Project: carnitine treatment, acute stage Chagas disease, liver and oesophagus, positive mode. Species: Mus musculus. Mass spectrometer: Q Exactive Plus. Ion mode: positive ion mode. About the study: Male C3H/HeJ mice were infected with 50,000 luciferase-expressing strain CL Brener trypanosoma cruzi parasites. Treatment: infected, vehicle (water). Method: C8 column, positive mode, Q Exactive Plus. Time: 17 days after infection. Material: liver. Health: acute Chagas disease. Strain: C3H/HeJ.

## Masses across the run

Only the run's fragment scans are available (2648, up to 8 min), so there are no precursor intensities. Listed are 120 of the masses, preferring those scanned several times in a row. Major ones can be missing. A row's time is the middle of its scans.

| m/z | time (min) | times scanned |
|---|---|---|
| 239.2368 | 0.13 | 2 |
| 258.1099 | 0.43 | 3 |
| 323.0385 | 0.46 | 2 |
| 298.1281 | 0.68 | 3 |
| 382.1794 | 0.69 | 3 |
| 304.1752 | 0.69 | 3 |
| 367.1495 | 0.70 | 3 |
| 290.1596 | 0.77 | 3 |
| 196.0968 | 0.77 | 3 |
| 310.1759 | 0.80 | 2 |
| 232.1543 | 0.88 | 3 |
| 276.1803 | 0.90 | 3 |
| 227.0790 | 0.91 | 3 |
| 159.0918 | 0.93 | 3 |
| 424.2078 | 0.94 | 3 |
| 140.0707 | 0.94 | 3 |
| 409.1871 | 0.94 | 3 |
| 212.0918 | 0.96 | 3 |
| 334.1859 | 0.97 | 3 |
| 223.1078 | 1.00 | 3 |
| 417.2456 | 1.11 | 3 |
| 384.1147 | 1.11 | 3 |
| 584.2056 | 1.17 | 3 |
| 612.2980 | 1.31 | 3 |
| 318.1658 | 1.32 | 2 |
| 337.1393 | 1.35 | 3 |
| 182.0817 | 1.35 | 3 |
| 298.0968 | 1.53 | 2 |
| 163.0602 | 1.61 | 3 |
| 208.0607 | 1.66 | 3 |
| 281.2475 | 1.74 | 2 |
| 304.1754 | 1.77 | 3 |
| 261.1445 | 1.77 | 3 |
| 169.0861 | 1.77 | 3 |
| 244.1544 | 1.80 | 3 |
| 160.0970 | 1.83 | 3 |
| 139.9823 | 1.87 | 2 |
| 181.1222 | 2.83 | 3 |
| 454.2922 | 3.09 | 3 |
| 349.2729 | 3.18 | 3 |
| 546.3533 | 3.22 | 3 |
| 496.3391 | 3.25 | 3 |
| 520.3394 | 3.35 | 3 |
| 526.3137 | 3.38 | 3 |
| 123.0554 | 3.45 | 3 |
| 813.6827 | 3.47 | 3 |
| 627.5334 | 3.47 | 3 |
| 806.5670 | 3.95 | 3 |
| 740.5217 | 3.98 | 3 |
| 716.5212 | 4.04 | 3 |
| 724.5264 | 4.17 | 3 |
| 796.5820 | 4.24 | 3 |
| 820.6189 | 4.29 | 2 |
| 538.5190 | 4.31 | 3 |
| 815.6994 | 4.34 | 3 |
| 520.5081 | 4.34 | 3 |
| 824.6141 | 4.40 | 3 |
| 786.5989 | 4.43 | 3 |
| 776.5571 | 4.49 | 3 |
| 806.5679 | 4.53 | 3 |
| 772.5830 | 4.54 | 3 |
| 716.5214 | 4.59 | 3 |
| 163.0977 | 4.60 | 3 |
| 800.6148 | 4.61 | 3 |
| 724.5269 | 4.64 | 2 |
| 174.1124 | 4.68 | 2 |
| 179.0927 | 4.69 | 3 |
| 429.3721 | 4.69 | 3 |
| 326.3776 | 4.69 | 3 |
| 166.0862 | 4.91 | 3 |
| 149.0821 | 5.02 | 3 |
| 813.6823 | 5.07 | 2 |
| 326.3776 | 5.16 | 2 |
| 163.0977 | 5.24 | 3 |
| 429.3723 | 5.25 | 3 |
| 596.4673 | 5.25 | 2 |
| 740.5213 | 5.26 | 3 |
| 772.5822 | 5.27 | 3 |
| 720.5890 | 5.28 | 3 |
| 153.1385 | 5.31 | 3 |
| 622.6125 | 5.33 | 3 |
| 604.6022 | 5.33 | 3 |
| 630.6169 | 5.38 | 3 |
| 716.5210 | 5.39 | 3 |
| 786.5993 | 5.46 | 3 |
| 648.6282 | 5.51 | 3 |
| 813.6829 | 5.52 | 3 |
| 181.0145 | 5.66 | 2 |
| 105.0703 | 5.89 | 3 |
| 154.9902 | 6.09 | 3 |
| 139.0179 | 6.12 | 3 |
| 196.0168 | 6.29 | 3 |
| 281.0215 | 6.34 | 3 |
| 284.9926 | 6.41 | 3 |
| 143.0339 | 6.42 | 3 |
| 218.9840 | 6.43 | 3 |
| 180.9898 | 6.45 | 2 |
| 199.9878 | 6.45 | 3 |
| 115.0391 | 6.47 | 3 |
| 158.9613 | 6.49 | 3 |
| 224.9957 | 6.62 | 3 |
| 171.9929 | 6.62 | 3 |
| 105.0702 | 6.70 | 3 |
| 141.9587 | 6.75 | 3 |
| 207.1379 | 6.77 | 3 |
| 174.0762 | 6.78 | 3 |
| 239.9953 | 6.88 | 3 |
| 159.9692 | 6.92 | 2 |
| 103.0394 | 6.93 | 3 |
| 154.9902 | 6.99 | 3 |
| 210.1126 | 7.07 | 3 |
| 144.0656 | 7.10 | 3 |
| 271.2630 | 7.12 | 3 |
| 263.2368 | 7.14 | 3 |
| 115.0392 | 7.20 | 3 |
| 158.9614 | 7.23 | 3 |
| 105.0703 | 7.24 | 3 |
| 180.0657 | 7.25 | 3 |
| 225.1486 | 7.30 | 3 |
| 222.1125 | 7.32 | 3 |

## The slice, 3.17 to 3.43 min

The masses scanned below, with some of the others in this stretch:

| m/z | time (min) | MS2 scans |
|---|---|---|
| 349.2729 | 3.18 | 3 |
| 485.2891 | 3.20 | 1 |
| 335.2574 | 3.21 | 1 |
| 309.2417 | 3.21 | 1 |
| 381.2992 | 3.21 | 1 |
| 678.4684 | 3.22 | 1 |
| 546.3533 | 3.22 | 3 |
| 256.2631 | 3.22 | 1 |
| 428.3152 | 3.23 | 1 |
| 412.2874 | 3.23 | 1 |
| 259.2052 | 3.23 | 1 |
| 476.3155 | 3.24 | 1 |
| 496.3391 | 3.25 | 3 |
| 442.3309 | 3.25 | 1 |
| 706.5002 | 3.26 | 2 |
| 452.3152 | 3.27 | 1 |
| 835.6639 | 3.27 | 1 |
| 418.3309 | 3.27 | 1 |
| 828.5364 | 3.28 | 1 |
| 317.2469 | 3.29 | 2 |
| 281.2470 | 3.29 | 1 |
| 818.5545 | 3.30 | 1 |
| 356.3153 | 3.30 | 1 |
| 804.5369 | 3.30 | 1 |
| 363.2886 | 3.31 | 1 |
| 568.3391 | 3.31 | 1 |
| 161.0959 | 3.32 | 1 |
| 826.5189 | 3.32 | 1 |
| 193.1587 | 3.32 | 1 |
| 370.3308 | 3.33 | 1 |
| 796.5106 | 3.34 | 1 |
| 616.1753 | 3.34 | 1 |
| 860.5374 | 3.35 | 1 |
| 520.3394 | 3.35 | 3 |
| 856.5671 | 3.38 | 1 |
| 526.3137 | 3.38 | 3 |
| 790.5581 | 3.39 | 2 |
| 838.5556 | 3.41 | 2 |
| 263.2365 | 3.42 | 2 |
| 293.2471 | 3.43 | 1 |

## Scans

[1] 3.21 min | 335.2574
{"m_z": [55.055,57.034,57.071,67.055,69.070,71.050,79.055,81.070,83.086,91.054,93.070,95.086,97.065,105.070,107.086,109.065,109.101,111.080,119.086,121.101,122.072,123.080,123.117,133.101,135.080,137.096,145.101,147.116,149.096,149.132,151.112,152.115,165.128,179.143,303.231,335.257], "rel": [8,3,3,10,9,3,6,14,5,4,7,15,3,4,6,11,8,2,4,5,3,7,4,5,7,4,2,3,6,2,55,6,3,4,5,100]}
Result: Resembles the [M+H]+ spectrum of FA 18:4 (m/z 277.2162); the precursor differs by +C3H6O. Likely C21H34O3, observed as [M+H]+. The link is tentative.
Annotated peaks: 55.055 = C4H7+; 57.071 = C4H9+; 67.055 = C5H7+; 69.070 = C5H9+; 71.050 = C4H7O+; 79.055 = C6H7+; 81.070 = C6H9+; 83.086 = C6H11+; 91.054 = C7H7+; 93.070 = C7H9+; 95.086 = C7H11+; 97.065 = C6H9O+; 105.070 = C8H9+; 107.086 = C8H11+; 109.065 = C7H9O+; 109.101 = C8H13+; 111.080 = C7H11O+; 119.086 = C9H11+; 121.101 = C9H13+; 123.080 = C8H11O+; 123.117 = C9H15+; 133.101 = C10H13+; 135.080 = C9H11O+; 137.096 = C9H13O+; 145.101 = C11H13+; 147.116 = C11H15+; 149.096 = C10H13O+; 149.132 = C11H17+; 151.112 = C10H15O+; 165.128 = C11H17O+; 179.143 = C12H19O+; 335.257 = precursor

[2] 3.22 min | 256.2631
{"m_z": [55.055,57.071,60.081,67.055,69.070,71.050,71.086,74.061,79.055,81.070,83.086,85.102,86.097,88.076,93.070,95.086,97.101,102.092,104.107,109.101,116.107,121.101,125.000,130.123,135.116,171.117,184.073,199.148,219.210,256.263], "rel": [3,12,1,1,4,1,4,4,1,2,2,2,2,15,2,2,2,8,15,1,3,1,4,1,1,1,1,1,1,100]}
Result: The ion is C16H34NO+.
Annotated peaks: 55.055 = C4H7+; 57.071 = C4H9+; 60.081 = C3H10N+; 67.055 = C5H7+; 69.070 = C5H9+; 71.050 = C4H7O+; 71.086 = C5H11+; 74.061 = C3H8NO+; 79.055 = C6H7+; 81.070 = C6H9+; 83.086 = C6H11+; 85.102 = C6H13+; 86.097 = C5H12N+; 88.076 = C4H10NO+; 93.070 = C7H9+; 95.086 = C7H11+; 97.101 = C7H13+; 102.092 = C5H12NO+; 104.107 = C5H14NO+; 109.101 = C8H13+; 116.107 = C6H14NO+; 121.101 = C9H13+; 130.123 = C7H16NO+; 135.116 = C10H15+; 256.263 = precursor
Candidates, with the chance of each: Palmitamide, CCCCCCCCCCCCCCCC(N)=O as [M+H]+: 0.12; hexadec-11-en-2-one, CCCCC=CCCCCCCCCC(C)=O as [M+NH4]+: 0.06; other: 0.82

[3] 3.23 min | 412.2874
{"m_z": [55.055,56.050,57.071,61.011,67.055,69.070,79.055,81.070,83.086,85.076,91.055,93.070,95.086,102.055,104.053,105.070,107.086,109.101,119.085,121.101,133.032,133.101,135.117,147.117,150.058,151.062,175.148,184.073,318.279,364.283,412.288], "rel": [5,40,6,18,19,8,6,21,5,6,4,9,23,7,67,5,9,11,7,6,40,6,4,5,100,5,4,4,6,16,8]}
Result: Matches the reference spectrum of FA 18:2 amide of methionine: C23H41NO3S, ion [M+H]+. Class: N-acyl amide.
Annotated peaks: 55.055 = C4H7+; 56.050 = C3H6N+; 57.071 = C4H9+; 61.011 = C2H5S+; 67.055 = C5H7+; 69.070 = C5H9+; 79.055 = C6H7+; 81.070 = C6H9+; 83.086 = C6H11+; 91.055 = C7H7+; 93.070 = C7H9+; 95.086 = C7H11+; 102.055 = C4H8NO2+; 104.053 = C4H10NS+; 105.070 = C8H9+; 107.086 = C8H11+; 109.101 = C8H13+; 119.085 = C9H11+; 121.101 = C9H13+; 133.032 = C5H9O2S+; 133.101 = C10H13+; 135.117 = C10H15+; 147.117 = C11H15+; 150.058 = C5H12NO2S+; 175.148 = C13H19+; 318.279 = C21H36NO+; 412.288 = precursor

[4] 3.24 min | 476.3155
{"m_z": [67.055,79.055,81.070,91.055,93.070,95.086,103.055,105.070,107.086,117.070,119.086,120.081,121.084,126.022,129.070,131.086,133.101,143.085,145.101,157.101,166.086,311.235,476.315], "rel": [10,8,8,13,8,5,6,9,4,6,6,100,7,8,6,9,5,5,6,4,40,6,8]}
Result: C31H41NO3, seen as [M+H]+: FA 22:6 amide of phenylalanine. The chain is known only by its carbons and double bonds. (N-acyl amide).
Annotated peaks: 79.055 = C6H7+; 81.070 = C6H9+; 91.055 = C7H7+; 93.070 = C7H9+; 95.086 = C7H11+; 103.055 = C8H7+; 105.070 = C8H9+; 107.086 = C8H11+; 117.070 = C9H9+; 119.086 = C9H11+; 120.081 = C8H10N+; 129.070 = C10H9+; 131.086 = C10H11+; 133.101 = C10H13+; 143.085 = C11H11+; 145.101 = C11H13+; 157.101 = C12H13+; 166.086 = C9H12NO2+; 476.315 = precursor

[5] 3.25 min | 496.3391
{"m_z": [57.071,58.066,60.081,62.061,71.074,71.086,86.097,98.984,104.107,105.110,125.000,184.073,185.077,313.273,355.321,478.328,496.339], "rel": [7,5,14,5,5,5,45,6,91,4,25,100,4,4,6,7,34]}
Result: The ion is C24H51NO7P+.
Annotated peaks: 57.071 = C4H9+; 58.066 = C3H8N+; 60.081 = C3H10N+; 62.061 = C2H8NO+; 71.086 = C5H11+; 86.097 = C5H12N+; 98.984 = H4O4P+; 104.107 = C5H14NO+; 125.000 = C2H6O4P+; 184.073 = C5H15NO4P+; 313.273 = C19H37O3+; 355.321 = C22H43O3+; 496.339 = precursor

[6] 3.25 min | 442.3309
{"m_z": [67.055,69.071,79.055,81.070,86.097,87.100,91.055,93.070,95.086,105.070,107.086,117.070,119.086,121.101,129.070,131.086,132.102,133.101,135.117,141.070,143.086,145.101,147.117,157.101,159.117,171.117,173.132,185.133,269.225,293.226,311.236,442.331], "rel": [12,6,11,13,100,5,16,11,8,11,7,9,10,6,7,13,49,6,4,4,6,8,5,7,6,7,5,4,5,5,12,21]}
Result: Likely formula C28H43NO3 ([M+H]+, ion C28H44NO3+). Class: Carboxylic acids and derivatives.
Annotated peaks: 67.055 = C5H7+; 69.071 = C5H9+; 79.055 = C6H7+; 81.070 = C6H9+; 86.097 = C5H12N+; 91.055 = C7H7+; 93.070 = C7H9+; 95.086 = C7H11+; 105.070 = C8H9+; 107.086 = C8H11+; 117.070 = C9H9+; 119.086 = C9H11+; 121.101 = C9H13+; 129.070 = C10H9+; 131.086 = C10H11+; 132.102 = C6H14NO2+; 133.101 = C10H13+; 135.117 = C10H15+; 141.070 = C11H9+; 143.086 = C11H11+; 145.101 = C11H13+; 147.117 = C11H15+; 157.101 = C12H13+; 159.117 = C12H15+; 171.117 = C13H15+; 173.132 = C13H17+; 185.133 = C14H17+; 293.226 = C22H29+; 442.331 = precursor

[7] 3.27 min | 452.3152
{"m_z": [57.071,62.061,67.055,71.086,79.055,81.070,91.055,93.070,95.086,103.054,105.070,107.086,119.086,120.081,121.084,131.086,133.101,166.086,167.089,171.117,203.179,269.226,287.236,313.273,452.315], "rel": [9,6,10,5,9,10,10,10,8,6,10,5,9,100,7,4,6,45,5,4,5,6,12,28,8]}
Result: Likely formula C29H41NO3 ([M+H]+, ion C29H42NO3+). Class: Carboxylic acids and derivatives.
Annotated peaks: 57.071 = C4H9+; 62.061 = C2H8NO+; 67.055 = C5H7+; 71.086 = C5H11+; 79.055 = C6H7+; 81.070 = C6H9+; 91.055 = C7H7+; 93.070 = C7H9+; 95.086 = C7H11+; 103.054 = C8H7+; 105.070 = C8H9+; 107.086 = C8H11+; 119.086 = C9H11+; 120.081 = C8H10N+; 131.086 = C10H11+; 133.101 = C10H13+; 166.086 = C9H12NO2+; 171.117 = C13H15+; 203.179 = C15H23+; 313.273 = C19H37O3+; 452.315 = precursor

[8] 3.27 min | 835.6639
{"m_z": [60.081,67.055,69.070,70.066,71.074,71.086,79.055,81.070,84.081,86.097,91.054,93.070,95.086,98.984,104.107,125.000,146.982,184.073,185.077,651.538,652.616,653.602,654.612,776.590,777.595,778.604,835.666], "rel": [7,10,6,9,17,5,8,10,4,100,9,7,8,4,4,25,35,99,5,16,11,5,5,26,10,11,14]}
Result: The ion is C47H93N2NaO6P+. Class: Sphingolipids.
Annotated peaks: 60.081 = C3H10N+; 67.055 = C5H7+; 69.070 = C5H9+; 70.066 = C4H8N+; 71.086 = C5H11+; 79.055 = C6H7+; 81.070 = C6H9+; 84.081 = C5H10N+; 86.097 = C5H12N+; 91.054 = C7H7+; 93.070 = C7H9+; 95.086 = C7H11+; 104.107 = C5H14NO+; 146.982 = C2H5NaO4P+; 651.538 = C39H74NO4P+•; 835.666 = precursor

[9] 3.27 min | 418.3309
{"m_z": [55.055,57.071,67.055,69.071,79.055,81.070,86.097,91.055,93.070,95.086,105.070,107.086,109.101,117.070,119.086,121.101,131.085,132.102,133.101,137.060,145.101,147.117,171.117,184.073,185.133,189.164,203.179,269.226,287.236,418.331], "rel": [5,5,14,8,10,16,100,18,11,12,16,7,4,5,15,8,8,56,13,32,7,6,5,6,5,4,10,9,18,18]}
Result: Likely formula C26H43NO3 ([M+H]+, ion C26H44NO3+). Class: Carboxylic acids and derivatives.
Annotated peaks: 55.055 = C4H7+; 57.071 = C4H9+; 67.055 = C5H7+; 69.071 = C5H9+; 79.055 = C6H7+; 81.070 = C6H9+; 86.097 = C5H12N+; 91.055 = C7H7+; 93.070 = C7H9+; 95.086 = C7H11+; 105.070 = C8H9+; 107.086 = C8H11+; 109.101 = C8H13+; 117.070 = C9H9+; 119.086 = C9H11+; 121.101 = C9H13+; 131.085 = C10H11+; 132.102 = C6H14NO2+; 133.101 = C10H13+; 137.060 = C8H9O2+; 145.101 = C11H13+; 147.117 = C11H15+; 171.117 = C13H15+; 185.133 = C14H17+; 189.164 = C14H21+; 203.179 = C15H23+; 287.236 = C20H31O+; 418.331 = precursor

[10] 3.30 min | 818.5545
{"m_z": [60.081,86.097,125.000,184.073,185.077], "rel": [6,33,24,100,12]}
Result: Fragments with one fitting formula: 86.097 C5H12N+, 60.081 C3H10N+.

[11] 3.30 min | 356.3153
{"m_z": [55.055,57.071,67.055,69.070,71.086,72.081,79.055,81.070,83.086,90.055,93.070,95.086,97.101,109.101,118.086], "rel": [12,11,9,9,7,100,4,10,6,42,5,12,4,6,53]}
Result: Likely formula C21H41NO3 ([M+H]+, ion C21H42NO3+). Class: Carboxylic acids and derivatives.
Annotated peaks: 55.055 = C4H7+; 57.071 = C4H9+; 67.055 = C5H7+; 69.070 = C5H9+; 71.086 = C5H11+; 72.081 = C4H10N+; 79.055 = C6H7+; 81.070 = C6H9+; 83.086 = C6H11+; 90.055 = C3H8NO2+; 93.070 = C7H9+; 95.086 = C7H11+; 97.101 = C7H13+; 109.101 = C8H13+; 118.086 = C5H12NO2+

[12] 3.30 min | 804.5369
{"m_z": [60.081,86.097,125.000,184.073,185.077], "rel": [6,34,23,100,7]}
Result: [M+H]+ of C42H78NO11P; a weak lead is CCCCCCCCCCCCCC(=O)OCC(COP(=O)([O-])OCC[N+](C)(C)C)OC(=O)CCCC=CCC1C(O)CC(O)C1C=CC(O)CCCCC or something close to it. Another ion of the same compound would help confirm this.
Annotated peaks: 60.081 = C3H10N+; 86.097 = C5H12N+; 125.000 = C2H6O4P+; 184.073 = C5H15NO4P+

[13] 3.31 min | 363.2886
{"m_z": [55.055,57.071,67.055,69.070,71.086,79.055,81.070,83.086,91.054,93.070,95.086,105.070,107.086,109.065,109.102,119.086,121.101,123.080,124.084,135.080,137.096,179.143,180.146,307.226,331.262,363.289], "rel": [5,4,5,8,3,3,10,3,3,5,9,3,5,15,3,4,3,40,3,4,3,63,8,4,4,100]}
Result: [M+H]+ of C23H38O3; a weak lead is methyl 11-(3,4-dimethyl-5-pentylfuran-2-yl)undec-10-enoate, CCCCCc1oc(C=CCCCCCCCCC(=O)OC)c(C)c1C or something close to it.
Annotated peaks: 55.055 = C4H7+; 57.071 = C4H9+; 67.055 = C5H7+; 69.070 = C5H9+; 71.086 = C5H11+; 79.055 = C6H7+; 81.070 = C6H9+; 83.086 = C6H11+; 91.054 = C7H7+; 93.070 = C7H9+; 95.086 = C7H11+; 105.070 = C8H9+; 107.086 = C8H11+; 109.065 = C7H9O+; 109.102 = C8H13+; 119.086 = C9H11+; 121.101 = C9H13+; 123.080 = C8H11O+; 135.080 = C9H11O+; 137.096 = C9H13O+; 179.143 = C12H19O+; 307.226 = C19H31O3+; 363.289 = precursor

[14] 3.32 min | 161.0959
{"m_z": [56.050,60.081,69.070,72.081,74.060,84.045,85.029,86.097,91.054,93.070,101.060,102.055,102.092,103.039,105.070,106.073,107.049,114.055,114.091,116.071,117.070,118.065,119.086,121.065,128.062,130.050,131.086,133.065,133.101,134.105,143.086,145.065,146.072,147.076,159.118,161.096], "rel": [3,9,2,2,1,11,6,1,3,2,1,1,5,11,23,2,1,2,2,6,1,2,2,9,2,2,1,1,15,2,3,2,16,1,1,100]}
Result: The ion is C11H13O+.
Annotated peaks: 69.070 = C5H9+; 91.054 = C7H7+; 93.070 = C7H9+; 105.070 = C8H9+; 107.049 = C7H7O+; 117.070 = C9H9+; 119.086 = C9H11+; 121.065 = C8H9O+; 128.062 = C10H8+•; 131.086 = C10H11+; 133.065 = C9H9O+; 133.101 = C10H13+; 143.086 = C11H11+; 145.065 = C10H9O+; 146.072 = C10H10O+•; 161.096 = precursor

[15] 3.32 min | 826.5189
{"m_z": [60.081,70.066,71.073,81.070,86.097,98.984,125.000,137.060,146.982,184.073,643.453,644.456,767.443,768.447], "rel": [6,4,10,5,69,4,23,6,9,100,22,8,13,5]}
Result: Appears at about the same time as scan 12, and together they fit one molecule, C42H78NO11P, as [M+H]+ there and [M+Na]+ here. That would make the ion C42H78NNaO11P+.
Annotated peaks: 60.081 = C3H10N+; 70.066 = C4H8N+; 81.070 = C6H9+; 86.097 = C5H12N+; 137.060 = C8H9O2+; 146.982 = C2H5NaO4P+; 643.453 = C39H64O5P+

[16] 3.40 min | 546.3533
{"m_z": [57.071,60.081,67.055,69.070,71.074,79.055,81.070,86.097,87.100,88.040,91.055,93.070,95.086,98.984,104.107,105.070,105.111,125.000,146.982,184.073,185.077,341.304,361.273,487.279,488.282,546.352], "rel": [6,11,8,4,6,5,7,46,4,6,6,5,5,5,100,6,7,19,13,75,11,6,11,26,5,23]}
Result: Likely the lipid LPC 18:0 (C26H54NO7P, [M+Na]+).
Annotated peaks: 57.071 = C4H9+; 60.081 = C3H10N+; 67.055 = C5H7+; 69.070 = C5H9+; 79.055 = C6H7+; 81.070 = C6H9+; 86.097 = C5H12N+; 88.040 = C3H6NO2+; 91.055 = C7H7+; 93.070 = C7H9+; 95.086 = C7H11+; 104.107 = C5H14NO+; 105.070 = C8H9+; 146.982 = C2H5NaO4P+; 487.279 = C23H45NaO7P+; 546.352 = precursor

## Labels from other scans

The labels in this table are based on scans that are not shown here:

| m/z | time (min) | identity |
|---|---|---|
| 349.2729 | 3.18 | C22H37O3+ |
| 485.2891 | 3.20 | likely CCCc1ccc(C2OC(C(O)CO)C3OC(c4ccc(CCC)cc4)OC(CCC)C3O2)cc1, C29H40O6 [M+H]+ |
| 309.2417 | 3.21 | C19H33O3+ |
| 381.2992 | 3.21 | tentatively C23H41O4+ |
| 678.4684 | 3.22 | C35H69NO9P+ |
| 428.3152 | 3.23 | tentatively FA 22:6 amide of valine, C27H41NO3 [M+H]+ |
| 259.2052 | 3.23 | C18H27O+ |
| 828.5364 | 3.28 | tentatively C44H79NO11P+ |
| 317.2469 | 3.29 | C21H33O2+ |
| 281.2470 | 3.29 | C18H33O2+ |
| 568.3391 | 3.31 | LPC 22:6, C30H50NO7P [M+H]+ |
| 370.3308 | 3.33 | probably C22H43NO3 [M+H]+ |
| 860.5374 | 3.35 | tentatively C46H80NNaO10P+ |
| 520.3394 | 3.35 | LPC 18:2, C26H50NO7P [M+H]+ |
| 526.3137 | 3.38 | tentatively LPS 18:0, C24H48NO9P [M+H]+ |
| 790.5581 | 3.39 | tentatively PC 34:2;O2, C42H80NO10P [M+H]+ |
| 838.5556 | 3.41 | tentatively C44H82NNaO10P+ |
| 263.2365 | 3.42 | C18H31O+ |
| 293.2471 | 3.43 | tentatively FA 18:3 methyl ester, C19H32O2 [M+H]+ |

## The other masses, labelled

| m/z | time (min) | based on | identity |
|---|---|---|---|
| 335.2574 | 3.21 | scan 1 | probably C21H34O3 [M+H]+ |
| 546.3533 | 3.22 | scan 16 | likely LPC 18:0, C26H54NO7P [M+Na]+ |
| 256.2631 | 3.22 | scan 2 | C16H34NO+ |
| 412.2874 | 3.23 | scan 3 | putatively FA 18:2 amide of methionine, C23H41NO3S [M+H]+ |
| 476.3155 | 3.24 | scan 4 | putatively FA 22:6 amide of phenylalanine, C31H41NO3 [M+H]+ |
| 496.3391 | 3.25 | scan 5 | C24H51NO7P+ |
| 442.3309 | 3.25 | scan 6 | probably C28H43NO3 [M+H]+ |
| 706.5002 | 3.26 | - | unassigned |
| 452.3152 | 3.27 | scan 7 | probably C29H41NO3 [M+H]+ |
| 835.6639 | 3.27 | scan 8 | C47H93N2NaO6P+ |
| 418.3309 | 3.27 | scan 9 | probably C26H43NO3 [M+H]+ |
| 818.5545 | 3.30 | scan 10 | unassigned |
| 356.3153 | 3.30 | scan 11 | probably C21H41NO3 [M+H]+ |
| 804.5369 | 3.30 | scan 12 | tentatively CCCCCCCCCCCCCC(=O)OCC(COP(=O)([O-])OCC[N+](C)(C)C)OC(=O)CCCC=CCC1C(O)CC(O)C1C=CC(O)CCCCC or an isomer, C42H78NO11P [M+H]+ |
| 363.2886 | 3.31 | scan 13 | tentatively methyl 11-(3,4-dimethyl-5-pentylfuran-2-yl)undec-10-enoate or an isomer, C23H38O3 [M+H]+ |
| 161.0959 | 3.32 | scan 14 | C11H13O+ |
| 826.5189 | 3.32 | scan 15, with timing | probably [M+Na]+ of the molecule that gives 804.5369 (C42H78NO11P) |
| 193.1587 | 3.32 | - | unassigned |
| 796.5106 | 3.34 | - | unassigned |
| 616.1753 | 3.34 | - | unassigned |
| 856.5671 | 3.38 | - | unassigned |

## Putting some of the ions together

- At 3.30 min, 2 masses probably come from one molecule, tentatively CCCCCCCCCCCCCC(=O)OCC(COP(=O)([O-])OCC[N+](C)(C)C)OC(=O)CCCC=CCC1C(O)CC(O)C1C=CC(O)CCCCC or an isomer (C42H78NO11P): 804.5369 [M+H]+ and 826.5189 [M+Na]+.